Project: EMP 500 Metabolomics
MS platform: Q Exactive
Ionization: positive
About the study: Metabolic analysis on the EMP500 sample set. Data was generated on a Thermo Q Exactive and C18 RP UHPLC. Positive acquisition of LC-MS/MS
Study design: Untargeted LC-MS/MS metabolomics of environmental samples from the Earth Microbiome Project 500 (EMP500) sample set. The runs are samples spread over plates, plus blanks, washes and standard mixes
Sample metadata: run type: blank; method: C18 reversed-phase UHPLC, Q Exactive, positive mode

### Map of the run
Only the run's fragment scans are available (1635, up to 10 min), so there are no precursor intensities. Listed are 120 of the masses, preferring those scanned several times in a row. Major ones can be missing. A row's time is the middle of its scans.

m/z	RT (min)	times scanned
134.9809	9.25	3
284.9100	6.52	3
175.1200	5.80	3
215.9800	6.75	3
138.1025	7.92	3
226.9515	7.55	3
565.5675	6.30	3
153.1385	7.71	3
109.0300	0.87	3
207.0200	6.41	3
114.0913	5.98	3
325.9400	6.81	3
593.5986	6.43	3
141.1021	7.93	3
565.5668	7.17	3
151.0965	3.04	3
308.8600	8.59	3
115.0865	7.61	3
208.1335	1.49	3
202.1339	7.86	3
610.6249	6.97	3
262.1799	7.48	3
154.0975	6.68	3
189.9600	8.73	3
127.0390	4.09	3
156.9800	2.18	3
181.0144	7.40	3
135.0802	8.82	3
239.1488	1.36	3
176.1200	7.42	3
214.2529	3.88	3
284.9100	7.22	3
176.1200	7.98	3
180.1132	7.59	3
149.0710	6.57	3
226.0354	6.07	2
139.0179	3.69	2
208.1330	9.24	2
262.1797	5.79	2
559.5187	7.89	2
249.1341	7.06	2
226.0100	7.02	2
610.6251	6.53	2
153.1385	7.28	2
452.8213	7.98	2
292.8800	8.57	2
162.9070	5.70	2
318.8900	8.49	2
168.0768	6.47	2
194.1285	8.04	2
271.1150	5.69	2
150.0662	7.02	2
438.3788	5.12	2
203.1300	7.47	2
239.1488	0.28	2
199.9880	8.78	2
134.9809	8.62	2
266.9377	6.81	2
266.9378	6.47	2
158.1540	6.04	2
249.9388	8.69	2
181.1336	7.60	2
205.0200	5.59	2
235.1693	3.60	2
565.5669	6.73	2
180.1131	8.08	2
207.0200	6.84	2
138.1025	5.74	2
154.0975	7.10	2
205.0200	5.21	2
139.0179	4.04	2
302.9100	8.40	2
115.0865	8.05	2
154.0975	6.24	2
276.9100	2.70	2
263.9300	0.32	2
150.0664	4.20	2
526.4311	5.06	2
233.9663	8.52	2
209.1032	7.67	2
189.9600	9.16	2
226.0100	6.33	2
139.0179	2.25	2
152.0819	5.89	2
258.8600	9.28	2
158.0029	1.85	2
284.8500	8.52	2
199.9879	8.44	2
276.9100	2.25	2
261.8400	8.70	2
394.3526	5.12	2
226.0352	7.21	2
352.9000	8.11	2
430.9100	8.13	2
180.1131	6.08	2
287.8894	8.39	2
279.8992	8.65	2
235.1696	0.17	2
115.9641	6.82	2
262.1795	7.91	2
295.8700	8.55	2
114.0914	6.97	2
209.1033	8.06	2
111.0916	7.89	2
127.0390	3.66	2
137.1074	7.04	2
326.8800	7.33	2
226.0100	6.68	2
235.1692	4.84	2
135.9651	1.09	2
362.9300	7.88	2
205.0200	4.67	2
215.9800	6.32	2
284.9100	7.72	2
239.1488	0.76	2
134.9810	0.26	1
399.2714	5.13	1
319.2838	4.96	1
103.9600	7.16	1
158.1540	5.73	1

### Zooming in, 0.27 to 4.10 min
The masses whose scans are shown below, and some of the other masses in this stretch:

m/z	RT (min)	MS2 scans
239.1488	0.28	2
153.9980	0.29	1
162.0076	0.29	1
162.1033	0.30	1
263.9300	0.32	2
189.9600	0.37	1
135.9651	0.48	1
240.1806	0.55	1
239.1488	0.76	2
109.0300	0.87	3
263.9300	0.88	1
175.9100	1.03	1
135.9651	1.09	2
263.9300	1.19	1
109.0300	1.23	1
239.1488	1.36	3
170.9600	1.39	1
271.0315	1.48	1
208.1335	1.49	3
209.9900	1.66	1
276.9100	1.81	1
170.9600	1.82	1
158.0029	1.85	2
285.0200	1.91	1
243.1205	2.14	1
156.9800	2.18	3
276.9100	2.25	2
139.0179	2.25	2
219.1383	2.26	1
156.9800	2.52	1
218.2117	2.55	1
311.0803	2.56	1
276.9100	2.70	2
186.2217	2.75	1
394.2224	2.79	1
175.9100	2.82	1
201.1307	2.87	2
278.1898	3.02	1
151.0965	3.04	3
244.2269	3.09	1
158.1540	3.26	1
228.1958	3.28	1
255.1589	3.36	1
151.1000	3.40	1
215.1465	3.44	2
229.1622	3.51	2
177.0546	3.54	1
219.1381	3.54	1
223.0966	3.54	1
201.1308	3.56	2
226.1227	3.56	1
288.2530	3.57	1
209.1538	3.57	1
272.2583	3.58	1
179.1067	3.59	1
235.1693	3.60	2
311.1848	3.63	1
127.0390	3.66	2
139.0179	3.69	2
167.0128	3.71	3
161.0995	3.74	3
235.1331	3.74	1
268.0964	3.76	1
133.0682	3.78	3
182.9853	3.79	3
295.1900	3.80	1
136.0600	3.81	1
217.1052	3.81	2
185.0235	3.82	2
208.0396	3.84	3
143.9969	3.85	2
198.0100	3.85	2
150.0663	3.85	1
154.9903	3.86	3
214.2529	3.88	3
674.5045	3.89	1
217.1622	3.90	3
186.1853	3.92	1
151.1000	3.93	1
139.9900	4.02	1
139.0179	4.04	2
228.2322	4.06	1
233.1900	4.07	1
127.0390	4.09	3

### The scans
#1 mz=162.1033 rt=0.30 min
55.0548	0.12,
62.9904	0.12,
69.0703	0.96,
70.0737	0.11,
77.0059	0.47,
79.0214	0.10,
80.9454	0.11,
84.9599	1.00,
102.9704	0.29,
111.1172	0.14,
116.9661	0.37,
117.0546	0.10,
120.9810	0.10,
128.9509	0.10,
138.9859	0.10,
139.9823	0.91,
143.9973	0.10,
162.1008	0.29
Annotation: By mass alone: 111.1172 C8H15+, 69.0703 C5H9+, 55.0548 C4H7+.

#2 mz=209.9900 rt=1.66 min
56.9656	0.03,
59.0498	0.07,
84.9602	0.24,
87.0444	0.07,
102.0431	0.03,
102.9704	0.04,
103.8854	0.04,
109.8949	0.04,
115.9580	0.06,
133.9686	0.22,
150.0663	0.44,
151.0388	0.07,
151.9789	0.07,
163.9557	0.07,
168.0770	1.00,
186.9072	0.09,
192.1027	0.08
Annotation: No confident match or formula.

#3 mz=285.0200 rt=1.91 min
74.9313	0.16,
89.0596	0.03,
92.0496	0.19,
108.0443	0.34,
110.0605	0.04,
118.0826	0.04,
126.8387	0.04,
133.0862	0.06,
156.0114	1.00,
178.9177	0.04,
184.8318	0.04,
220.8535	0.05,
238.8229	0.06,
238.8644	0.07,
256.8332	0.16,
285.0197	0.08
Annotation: Likely Sulfachloropyridazine, Nc1ccc(S(=O)(=O)Nc2ccc(Cl)nn2)cc1 or a close isomer (C10H9ClN4O2S, [M+H]+). Confidence 0.88. Likely class: Benzene and substituted derivatives. A better scan would help confirm this.
Peak formulas, by exact mass: 285.0197: C10H10ClN4O2S+ (precursor) | 156.0114: C6H6NO2S+ | 110.0605: C6H8NO+ | 108.0443: C6H6NO+ | 92.0496: C6H6N+
Candidates for C10H9ClN4O2S [M+H]+, with the chance of each: Sulfachloropyridazine, Nc1ccc(S(=O)(=O)Nc2ccc(Cl)nn2)cc1 (0.36) | Sulfaclozine, Nc1ccc(S(=O)(=O)Nc2cncc(Cl)n2)cc1 (0.28) | sulfachlorpyrazine, Nc1ccc(S(=O)(=O)Nc2cnc(Cl)cn2)cc1 (0.05) | 4-amino-N-(3-chloropyrazin-2-yl)benzenesulfonamide, Nc1ccc(S(=O)(=O)Nc2nccnc2Cl)cc1 (0.03) | something else (0.28)

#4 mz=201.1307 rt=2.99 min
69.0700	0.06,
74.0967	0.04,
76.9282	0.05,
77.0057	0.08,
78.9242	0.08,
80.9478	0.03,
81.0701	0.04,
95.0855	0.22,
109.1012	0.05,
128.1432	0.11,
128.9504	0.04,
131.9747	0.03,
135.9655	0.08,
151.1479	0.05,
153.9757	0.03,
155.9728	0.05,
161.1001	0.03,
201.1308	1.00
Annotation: Ion formula probably C11H21OS+.

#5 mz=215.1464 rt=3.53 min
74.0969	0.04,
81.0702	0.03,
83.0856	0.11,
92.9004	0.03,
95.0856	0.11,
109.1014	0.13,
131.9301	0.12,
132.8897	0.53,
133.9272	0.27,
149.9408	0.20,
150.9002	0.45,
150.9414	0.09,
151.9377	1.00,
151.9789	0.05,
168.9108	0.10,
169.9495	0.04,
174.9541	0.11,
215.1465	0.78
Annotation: Ion formula probably C12H23OS+. A better scan would help confirm this. Some main peaks are unassigned, so the spectrum may be mixed.

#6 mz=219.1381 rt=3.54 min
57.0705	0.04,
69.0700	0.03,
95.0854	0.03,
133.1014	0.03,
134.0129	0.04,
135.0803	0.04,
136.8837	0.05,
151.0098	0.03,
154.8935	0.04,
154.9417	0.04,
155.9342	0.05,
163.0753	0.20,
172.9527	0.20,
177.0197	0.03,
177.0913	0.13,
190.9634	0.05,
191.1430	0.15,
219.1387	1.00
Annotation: The ion is C14H19O2+. A better scan would help confirm this. Confidence 0.94.
Peak formulas, by exact mass: 219.1387: C14H19O2+ (precursor) | 191.1430: C13H19O+ (loss of CO) | 177.0913: C11H13O2+ (loss of C3H6) | 163.0753: C10H11O2+ (loss of C4H8) | 135.0803: C9H11O+ (loss of C5H8O) | 133.1014: C10H13+ (loss of C4H6O2) | 95.0854: C7H11+ | 69.0700: C5H9+ | 57.0705: C4H9+

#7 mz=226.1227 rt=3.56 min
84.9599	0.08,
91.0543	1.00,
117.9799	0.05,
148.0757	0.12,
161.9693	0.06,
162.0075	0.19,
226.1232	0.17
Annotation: Ion formula probably C15H16NO+. Confidence 0.64.
Peak formulas, by exact mass: 226.1232: C15H16NO+ (precursor) | 148.0757: C9H10NO+ (loss of C6H6) | 91.0543: C7H7+

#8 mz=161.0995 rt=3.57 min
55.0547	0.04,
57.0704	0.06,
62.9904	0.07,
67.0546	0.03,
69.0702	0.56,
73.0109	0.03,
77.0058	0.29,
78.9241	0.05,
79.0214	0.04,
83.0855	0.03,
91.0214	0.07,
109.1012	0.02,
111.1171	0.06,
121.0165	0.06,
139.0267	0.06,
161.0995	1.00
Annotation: Likely formula C8H16OS ([M+H]+, ion C8H17OS+). Confidence 0.85.
Peak formulas, by exact mass: 161.0995: C8H17OS+ (precursor) | 111.1171: C8H15+ (loss of H2OS) | 91.0214: C3H7OS+ (loss of C5H10) | 83.0855: C6H11+ (loss of C2H6OS) | 79.0214: C2H7OS+ (loss of C6H10) | 77.0058: C2H5OS+ (loss of C6H12) | 73.0109: C3H5S+ (loss of C5H12O) | 69.0702: C5H9+ (loss of C3H8OS) | 67.0546: C5H7+ | 62.9904: CH3OS+ (loss of C7H14) | 57.0704: C4H9+ | 55.0547: C4H7+
Candidates for C8H16OS [M+H]+, with the chance of each: 1-sulfinyloctane, CCCCCCCC=S=O (0.22) | 3-butyl-1-oxido-2,3,4,5-tetrahydrothiophen-1-ium, CCCCC1CC[S+]([O-])C1 (0.04) | 2,4,6-trimethylthiane 1-oxide, CC1CC(C)S(=O)C(C)C1 (0.04) | something else (0.70)

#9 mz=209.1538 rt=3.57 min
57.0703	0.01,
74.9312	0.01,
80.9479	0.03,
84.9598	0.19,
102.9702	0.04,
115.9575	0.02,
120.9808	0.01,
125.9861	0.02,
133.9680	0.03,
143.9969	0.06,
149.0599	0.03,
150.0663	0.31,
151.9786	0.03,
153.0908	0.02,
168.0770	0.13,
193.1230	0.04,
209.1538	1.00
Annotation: The ion is C13H21O2+. A better scan would help confirm this.

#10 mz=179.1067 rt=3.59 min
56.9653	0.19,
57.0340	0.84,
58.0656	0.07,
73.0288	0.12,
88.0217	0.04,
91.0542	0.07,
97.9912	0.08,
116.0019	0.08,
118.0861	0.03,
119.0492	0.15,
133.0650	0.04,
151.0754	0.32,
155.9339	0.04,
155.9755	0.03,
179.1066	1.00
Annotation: Likely formula C11H14O2 ([M+H]+, ion C11H15O2+). Confidence 0.85.
Peak formulas, by exact mass: 179.1066: C11H15O2+ (precursor) | 151.0754: C9H11O2+ (loss of C2H4) | 133.0650: C9H9O+ (loss of C2H6O) | 119.0492: C8H7O+ (loss of C3H8O) | 91.0542: C7H7+ (loss of C4H8O2) | 73.0288: C3H5O2+ | 57.0340: C3H5O+
Candidates for C11H14O2 [M+H]+, with the chance of each: 1-(4-ethoxyphenyl)propan-1-one, CCOc1ccc(C(=O)CC)cc1 (0.10) | something else (0.90)

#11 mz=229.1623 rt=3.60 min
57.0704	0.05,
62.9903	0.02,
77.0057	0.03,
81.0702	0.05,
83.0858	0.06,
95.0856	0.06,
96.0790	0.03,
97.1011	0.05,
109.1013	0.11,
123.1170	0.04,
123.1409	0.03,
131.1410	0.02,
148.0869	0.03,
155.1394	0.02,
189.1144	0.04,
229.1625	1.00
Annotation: Likely formula C13H24OS ([M+H]+, ion C13H25OS+). Confidence 0.76.
Peak formulas, by exact mass: 229.1625: C13H25OS+ (precursor) | 123.1170: C9H15+ | 109.1013: C8H13+ | 97.1011: C7H13+ | 95.0856: C7H11+ | 83.0858: C6H11+ | 81.0702: C6H9+ | 77.0057: C2H5OS+ | 62.9903: CH3OS+ | 57.0704: C4H9+

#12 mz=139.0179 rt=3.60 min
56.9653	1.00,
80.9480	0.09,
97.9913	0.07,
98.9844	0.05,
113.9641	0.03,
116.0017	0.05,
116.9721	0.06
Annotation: Reads as inorganic or metal-containing ion. Confidence 0.80.

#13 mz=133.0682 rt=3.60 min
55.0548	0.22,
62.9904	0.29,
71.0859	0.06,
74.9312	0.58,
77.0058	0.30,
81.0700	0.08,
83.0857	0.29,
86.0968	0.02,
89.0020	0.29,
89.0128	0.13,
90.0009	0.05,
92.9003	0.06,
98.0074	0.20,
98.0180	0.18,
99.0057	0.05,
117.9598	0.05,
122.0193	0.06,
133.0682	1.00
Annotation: Ion formula probably C6H13OS+.

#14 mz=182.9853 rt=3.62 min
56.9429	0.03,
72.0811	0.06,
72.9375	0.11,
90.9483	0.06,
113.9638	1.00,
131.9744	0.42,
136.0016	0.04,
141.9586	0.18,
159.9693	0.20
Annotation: Reads as inorganic or metal-containing ion. Confidence 0.80.

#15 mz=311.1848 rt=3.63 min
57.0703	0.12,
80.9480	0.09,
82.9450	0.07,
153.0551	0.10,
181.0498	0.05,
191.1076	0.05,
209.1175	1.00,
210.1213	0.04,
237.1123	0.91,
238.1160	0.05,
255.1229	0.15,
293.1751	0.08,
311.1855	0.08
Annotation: Likely formula C17H26O5 ([M+H]+, ion C17H27O5+). Confidence 0.82.
Peak formulas, by exact mass: 311.1855: C17H27O5+ (precursor) | 293.1751: C17H25O4+ (loss of H2O) | 255.1229: C13H19O5+ (loss of C4H8) | 237.1123: C13H17O4+ (loss of C4H10O) | 209.1175: C12H17O3+ | 191.1076: C12H15O2+ | 181.0498: C9H9O4+ | 153.0551: C8H9O3+ | 57.0703: C4H9+

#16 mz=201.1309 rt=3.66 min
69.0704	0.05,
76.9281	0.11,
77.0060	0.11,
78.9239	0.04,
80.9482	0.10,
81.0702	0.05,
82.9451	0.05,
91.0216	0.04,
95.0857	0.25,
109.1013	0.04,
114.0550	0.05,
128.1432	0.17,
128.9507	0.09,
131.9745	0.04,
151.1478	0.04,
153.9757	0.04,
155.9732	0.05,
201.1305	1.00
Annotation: Ion formula probably C11H21OS+.

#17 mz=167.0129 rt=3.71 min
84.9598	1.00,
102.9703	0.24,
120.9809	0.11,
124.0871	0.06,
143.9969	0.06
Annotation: Reads as inorganic or metal-containing ion. Confidence 0.80.

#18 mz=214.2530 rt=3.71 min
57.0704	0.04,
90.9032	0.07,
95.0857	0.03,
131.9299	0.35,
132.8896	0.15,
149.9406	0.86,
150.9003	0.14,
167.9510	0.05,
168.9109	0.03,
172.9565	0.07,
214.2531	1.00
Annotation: Ion formula probably C14H32N+. Some main peaks are unassigned, so the spectrum may be mixed.

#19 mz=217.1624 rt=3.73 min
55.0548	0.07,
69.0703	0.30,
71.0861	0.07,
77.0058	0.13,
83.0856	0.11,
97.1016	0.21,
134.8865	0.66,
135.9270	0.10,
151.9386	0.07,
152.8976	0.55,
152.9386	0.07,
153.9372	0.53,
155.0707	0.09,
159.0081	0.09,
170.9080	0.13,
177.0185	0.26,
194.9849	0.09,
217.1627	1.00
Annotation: The ion is C12H25OS+. A better scan would help confirm this.

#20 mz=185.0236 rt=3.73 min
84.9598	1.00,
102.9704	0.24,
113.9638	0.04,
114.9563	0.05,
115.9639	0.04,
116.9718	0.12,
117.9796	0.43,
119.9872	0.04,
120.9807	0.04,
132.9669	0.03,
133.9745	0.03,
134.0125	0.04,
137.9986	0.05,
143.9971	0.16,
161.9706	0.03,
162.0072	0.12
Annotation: Reads as inorganic or metal-containing ion. Confidence 0.80.

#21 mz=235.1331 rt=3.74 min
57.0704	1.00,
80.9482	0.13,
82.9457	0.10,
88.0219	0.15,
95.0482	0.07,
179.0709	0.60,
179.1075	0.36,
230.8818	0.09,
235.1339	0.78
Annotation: Likely formula C14H18O3 ([M+H]+, ion C14H19O3+). Confidence 0.90.
Peak formulas, by exact mass: 235.1339: C14H19O3+ (precursor) | 179.1075: C11H15O2+ (loss of C3H4O) | 179.0709: C10H11O3+ (loss of C4H8) | 95.0482: C6H7O+ | 57.0704: C4H9+

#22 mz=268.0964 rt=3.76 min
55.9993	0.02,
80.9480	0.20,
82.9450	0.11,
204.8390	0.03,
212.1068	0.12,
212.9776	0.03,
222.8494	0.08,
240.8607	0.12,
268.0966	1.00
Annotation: Ion formula probably C16H14NO3+. A better scan would help confirm this.

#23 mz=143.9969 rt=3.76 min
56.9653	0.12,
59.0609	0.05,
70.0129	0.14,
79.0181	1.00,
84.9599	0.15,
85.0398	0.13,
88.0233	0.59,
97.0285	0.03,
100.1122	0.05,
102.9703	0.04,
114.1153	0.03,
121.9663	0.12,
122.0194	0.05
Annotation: By mass alone: 79.0181 C5H3O+.

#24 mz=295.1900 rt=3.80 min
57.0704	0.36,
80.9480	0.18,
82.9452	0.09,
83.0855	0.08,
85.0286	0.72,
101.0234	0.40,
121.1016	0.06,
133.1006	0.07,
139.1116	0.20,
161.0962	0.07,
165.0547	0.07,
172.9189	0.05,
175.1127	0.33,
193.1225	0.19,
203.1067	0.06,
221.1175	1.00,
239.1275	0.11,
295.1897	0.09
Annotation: Likely formula C17H26O4 ([M+H]+, ion C17H27O4+). Confidence 0.87.
Peak formulas, by exact mass: 295.1897: C17H27O4+ (precursor) | 239.1275: C13H19O4+ (loss of C4H8) | 221.1175: C13H17O3+ (loss of C4H10O) | 193.1225: C12H17O2+ | 175.1127: C12H15O+ | 165.0547: C9H9O3+ | 161.0962: C11H13O+ | 139.1116: C9H15O+ | 133.1006: C10H13+ | 121.1016: C9H13+ | 101.0234: C4H5O3+ | 85.0286: C4H5O2+ | 83.0855: C6H11+ | 57.0704: C4H9+

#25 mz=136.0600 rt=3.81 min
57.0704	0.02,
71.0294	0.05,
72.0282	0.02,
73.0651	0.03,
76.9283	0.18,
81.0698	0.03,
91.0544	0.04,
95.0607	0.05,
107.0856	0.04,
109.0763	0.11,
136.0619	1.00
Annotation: By mass alone: 73.0651 C4H9O+, 57.0704 C4H9+.

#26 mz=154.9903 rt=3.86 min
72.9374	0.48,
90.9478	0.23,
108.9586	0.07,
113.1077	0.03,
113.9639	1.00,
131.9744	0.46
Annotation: Reads as inorganic or metal-containing ion. Confidence 0.80.

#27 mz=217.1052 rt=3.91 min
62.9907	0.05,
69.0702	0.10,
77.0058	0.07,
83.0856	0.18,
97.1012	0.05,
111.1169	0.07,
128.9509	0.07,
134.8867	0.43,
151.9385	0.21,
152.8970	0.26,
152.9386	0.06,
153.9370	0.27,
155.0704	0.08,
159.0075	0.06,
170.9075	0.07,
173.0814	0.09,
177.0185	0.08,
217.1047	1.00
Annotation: Reads as inorganic or metal-containing ion. A better scan would help confirm this. Confidence 0.78.

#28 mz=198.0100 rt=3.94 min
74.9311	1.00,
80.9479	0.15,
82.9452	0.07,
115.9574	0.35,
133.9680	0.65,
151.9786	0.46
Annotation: Reads as inorganic or metal-containing ion. Confidence 0.80.

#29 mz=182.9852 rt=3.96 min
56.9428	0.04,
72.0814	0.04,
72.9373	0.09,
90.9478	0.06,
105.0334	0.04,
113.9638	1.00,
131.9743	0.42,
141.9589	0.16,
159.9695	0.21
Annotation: Reads as inorganic or metal-containing ion. Confidence 0.80.

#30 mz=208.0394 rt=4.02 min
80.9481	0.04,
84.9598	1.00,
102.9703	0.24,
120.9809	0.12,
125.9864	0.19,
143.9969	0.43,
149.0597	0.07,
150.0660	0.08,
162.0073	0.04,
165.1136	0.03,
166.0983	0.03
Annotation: Likely calcium adduct ion: CaC7H10N3O2+. Confidence 0.80.

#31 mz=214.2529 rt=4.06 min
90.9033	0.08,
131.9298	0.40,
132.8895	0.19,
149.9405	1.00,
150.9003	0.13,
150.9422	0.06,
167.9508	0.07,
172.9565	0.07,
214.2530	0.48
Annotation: Ion formula probably C14H32N+. Some main peaks are unassigned, so the spectrum may be mixed.

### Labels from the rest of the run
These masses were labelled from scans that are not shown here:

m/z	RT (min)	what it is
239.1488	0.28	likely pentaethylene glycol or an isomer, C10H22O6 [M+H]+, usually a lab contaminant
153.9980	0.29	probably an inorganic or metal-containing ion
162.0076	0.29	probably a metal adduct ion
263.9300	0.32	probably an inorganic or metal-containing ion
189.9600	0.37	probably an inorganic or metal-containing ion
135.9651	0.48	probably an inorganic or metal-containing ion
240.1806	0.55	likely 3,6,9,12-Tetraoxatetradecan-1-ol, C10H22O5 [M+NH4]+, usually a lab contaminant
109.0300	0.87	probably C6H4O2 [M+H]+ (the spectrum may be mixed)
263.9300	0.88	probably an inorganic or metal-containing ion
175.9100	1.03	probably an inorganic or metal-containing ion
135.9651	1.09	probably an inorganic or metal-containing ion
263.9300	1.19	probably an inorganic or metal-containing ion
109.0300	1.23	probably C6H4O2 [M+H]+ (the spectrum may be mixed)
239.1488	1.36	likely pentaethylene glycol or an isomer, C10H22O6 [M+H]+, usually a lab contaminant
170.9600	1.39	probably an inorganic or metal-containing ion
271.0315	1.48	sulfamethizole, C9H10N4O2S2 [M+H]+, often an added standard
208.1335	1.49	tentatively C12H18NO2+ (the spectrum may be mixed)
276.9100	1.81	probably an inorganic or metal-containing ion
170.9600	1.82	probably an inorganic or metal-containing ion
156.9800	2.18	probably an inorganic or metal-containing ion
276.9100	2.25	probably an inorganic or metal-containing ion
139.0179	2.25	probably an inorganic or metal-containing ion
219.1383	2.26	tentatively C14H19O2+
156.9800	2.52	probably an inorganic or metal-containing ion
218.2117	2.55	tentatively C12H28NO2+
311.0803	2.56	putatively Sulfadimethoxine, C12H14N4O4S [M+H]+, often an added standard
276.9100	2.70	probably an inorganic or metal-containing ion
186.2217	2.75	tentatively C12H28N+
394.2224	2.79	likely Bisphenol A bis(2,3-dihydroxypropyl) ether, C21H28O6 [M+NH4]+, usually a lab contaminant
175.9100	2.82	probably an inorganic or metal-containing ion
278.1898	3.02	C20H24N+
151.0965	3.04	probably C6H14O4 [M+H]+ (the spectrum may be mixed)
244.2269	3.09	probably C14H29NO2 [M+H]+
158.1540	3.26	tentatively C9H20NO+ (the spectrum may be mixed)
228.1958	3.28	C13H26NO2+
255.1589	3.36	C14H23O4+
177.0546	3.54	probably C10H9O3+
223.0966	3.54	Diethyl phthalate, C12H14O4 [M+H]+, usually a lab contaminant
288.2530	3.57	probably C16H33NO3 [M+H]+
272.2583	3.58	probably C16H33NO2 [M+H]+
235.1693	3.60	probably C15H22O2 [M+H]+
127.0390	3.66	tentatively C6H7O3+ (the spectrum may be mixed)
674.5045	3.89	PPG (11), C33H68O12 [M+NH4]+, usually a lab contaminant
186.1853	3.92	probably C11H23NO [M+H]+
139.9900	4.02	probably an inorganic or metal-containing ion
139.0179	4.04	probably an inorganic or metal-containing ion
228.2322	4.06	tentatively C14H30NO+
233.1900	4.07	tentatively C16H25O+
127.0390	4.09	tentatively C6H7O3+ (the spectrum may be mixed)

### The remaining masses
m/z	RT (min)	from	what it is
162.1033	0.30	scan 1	unassigned
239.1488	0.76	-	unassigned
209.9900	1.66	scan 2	unassigned
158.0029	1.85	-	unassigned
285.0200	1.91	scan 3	likely Sulfachloropyridazine or an isomer, C10H9ClN4O2S [M+H]+, often an added standard
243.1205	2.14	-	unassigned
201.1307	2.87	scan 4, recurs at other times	tentatively C11H21OS+ (perhaps background, or a peak's tail)
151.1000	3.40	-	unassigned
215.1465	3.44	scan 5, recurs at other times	tentatively C12H23OS+ (the spectrum may be mixed) (perhaps background, or a peak's tail)
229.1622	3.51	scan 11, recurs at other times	probably C13H24OS [M+H]+ (perhaps background, or a peak's tail)
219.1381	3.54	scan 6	probably C14H19O2+
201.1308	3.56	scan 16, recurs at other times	tentatively C11H21OS+ (perhaps background, or a peak's tail)
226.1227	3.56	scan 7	tentatively C15H16NO+
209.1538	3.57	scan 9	probably C13H21O2+
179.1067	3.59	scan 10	probably C11H14O2 [M+H]+
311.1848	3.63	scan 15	probably C17H26O5 [M+H]+
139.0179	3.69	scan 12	probably an inorganic or metal-containing ion
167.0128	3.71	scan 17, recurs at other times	probably an inorganic or metal-containing ion (perhaps background, or a peak's tail)
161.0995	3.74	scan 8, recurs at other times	probably C8H16OS [M+H]+ (perhaps background, or a peak's tail)
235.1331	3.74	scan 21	probably C14H18O3 [M+H]+
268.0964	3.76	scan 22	tentatively C16H14NO3+
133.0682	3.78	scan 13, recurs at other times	tentatively C6H13OS+ (perhaps background, or a peak's tail)
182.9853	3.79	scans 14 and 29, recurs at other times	probably an inorganic or metal-containing ion (perhaps background, or a peak's tail)
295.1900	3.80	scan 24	probably C17H26O4 [M+H]+
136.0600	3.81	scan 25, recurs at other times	unassigned (perhaps background, or a peak's tail)
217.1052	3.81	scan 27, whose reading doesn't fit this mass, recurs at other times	unassigned (perhaps background, or a peak's tail)
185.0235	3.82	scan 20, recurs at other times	probably an inorganic or metal-containing ion (perhaps background, or a peak's tail)
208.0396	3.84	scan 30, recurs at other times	probably a calcium adduct ion (perhaps background, or a peak's tail)
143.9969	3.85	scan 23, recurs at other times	unassigned (perhaps background, or a peak's tail)
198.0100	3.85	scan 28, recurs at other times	probably an inorganic or metal-containing ion (perhaps background, or a peak's tail)
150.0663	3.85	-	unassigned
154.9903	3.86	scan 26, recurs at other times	probably an inorganic or metal-containing ion (perhaps background, or a peak's tail)
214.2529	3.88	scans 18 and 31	tentatively C14H32N+ (the spectrum may be mixed)
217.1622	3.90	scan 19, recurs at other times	probably C12H25OS+ (perhaps background, or a peak's tail)
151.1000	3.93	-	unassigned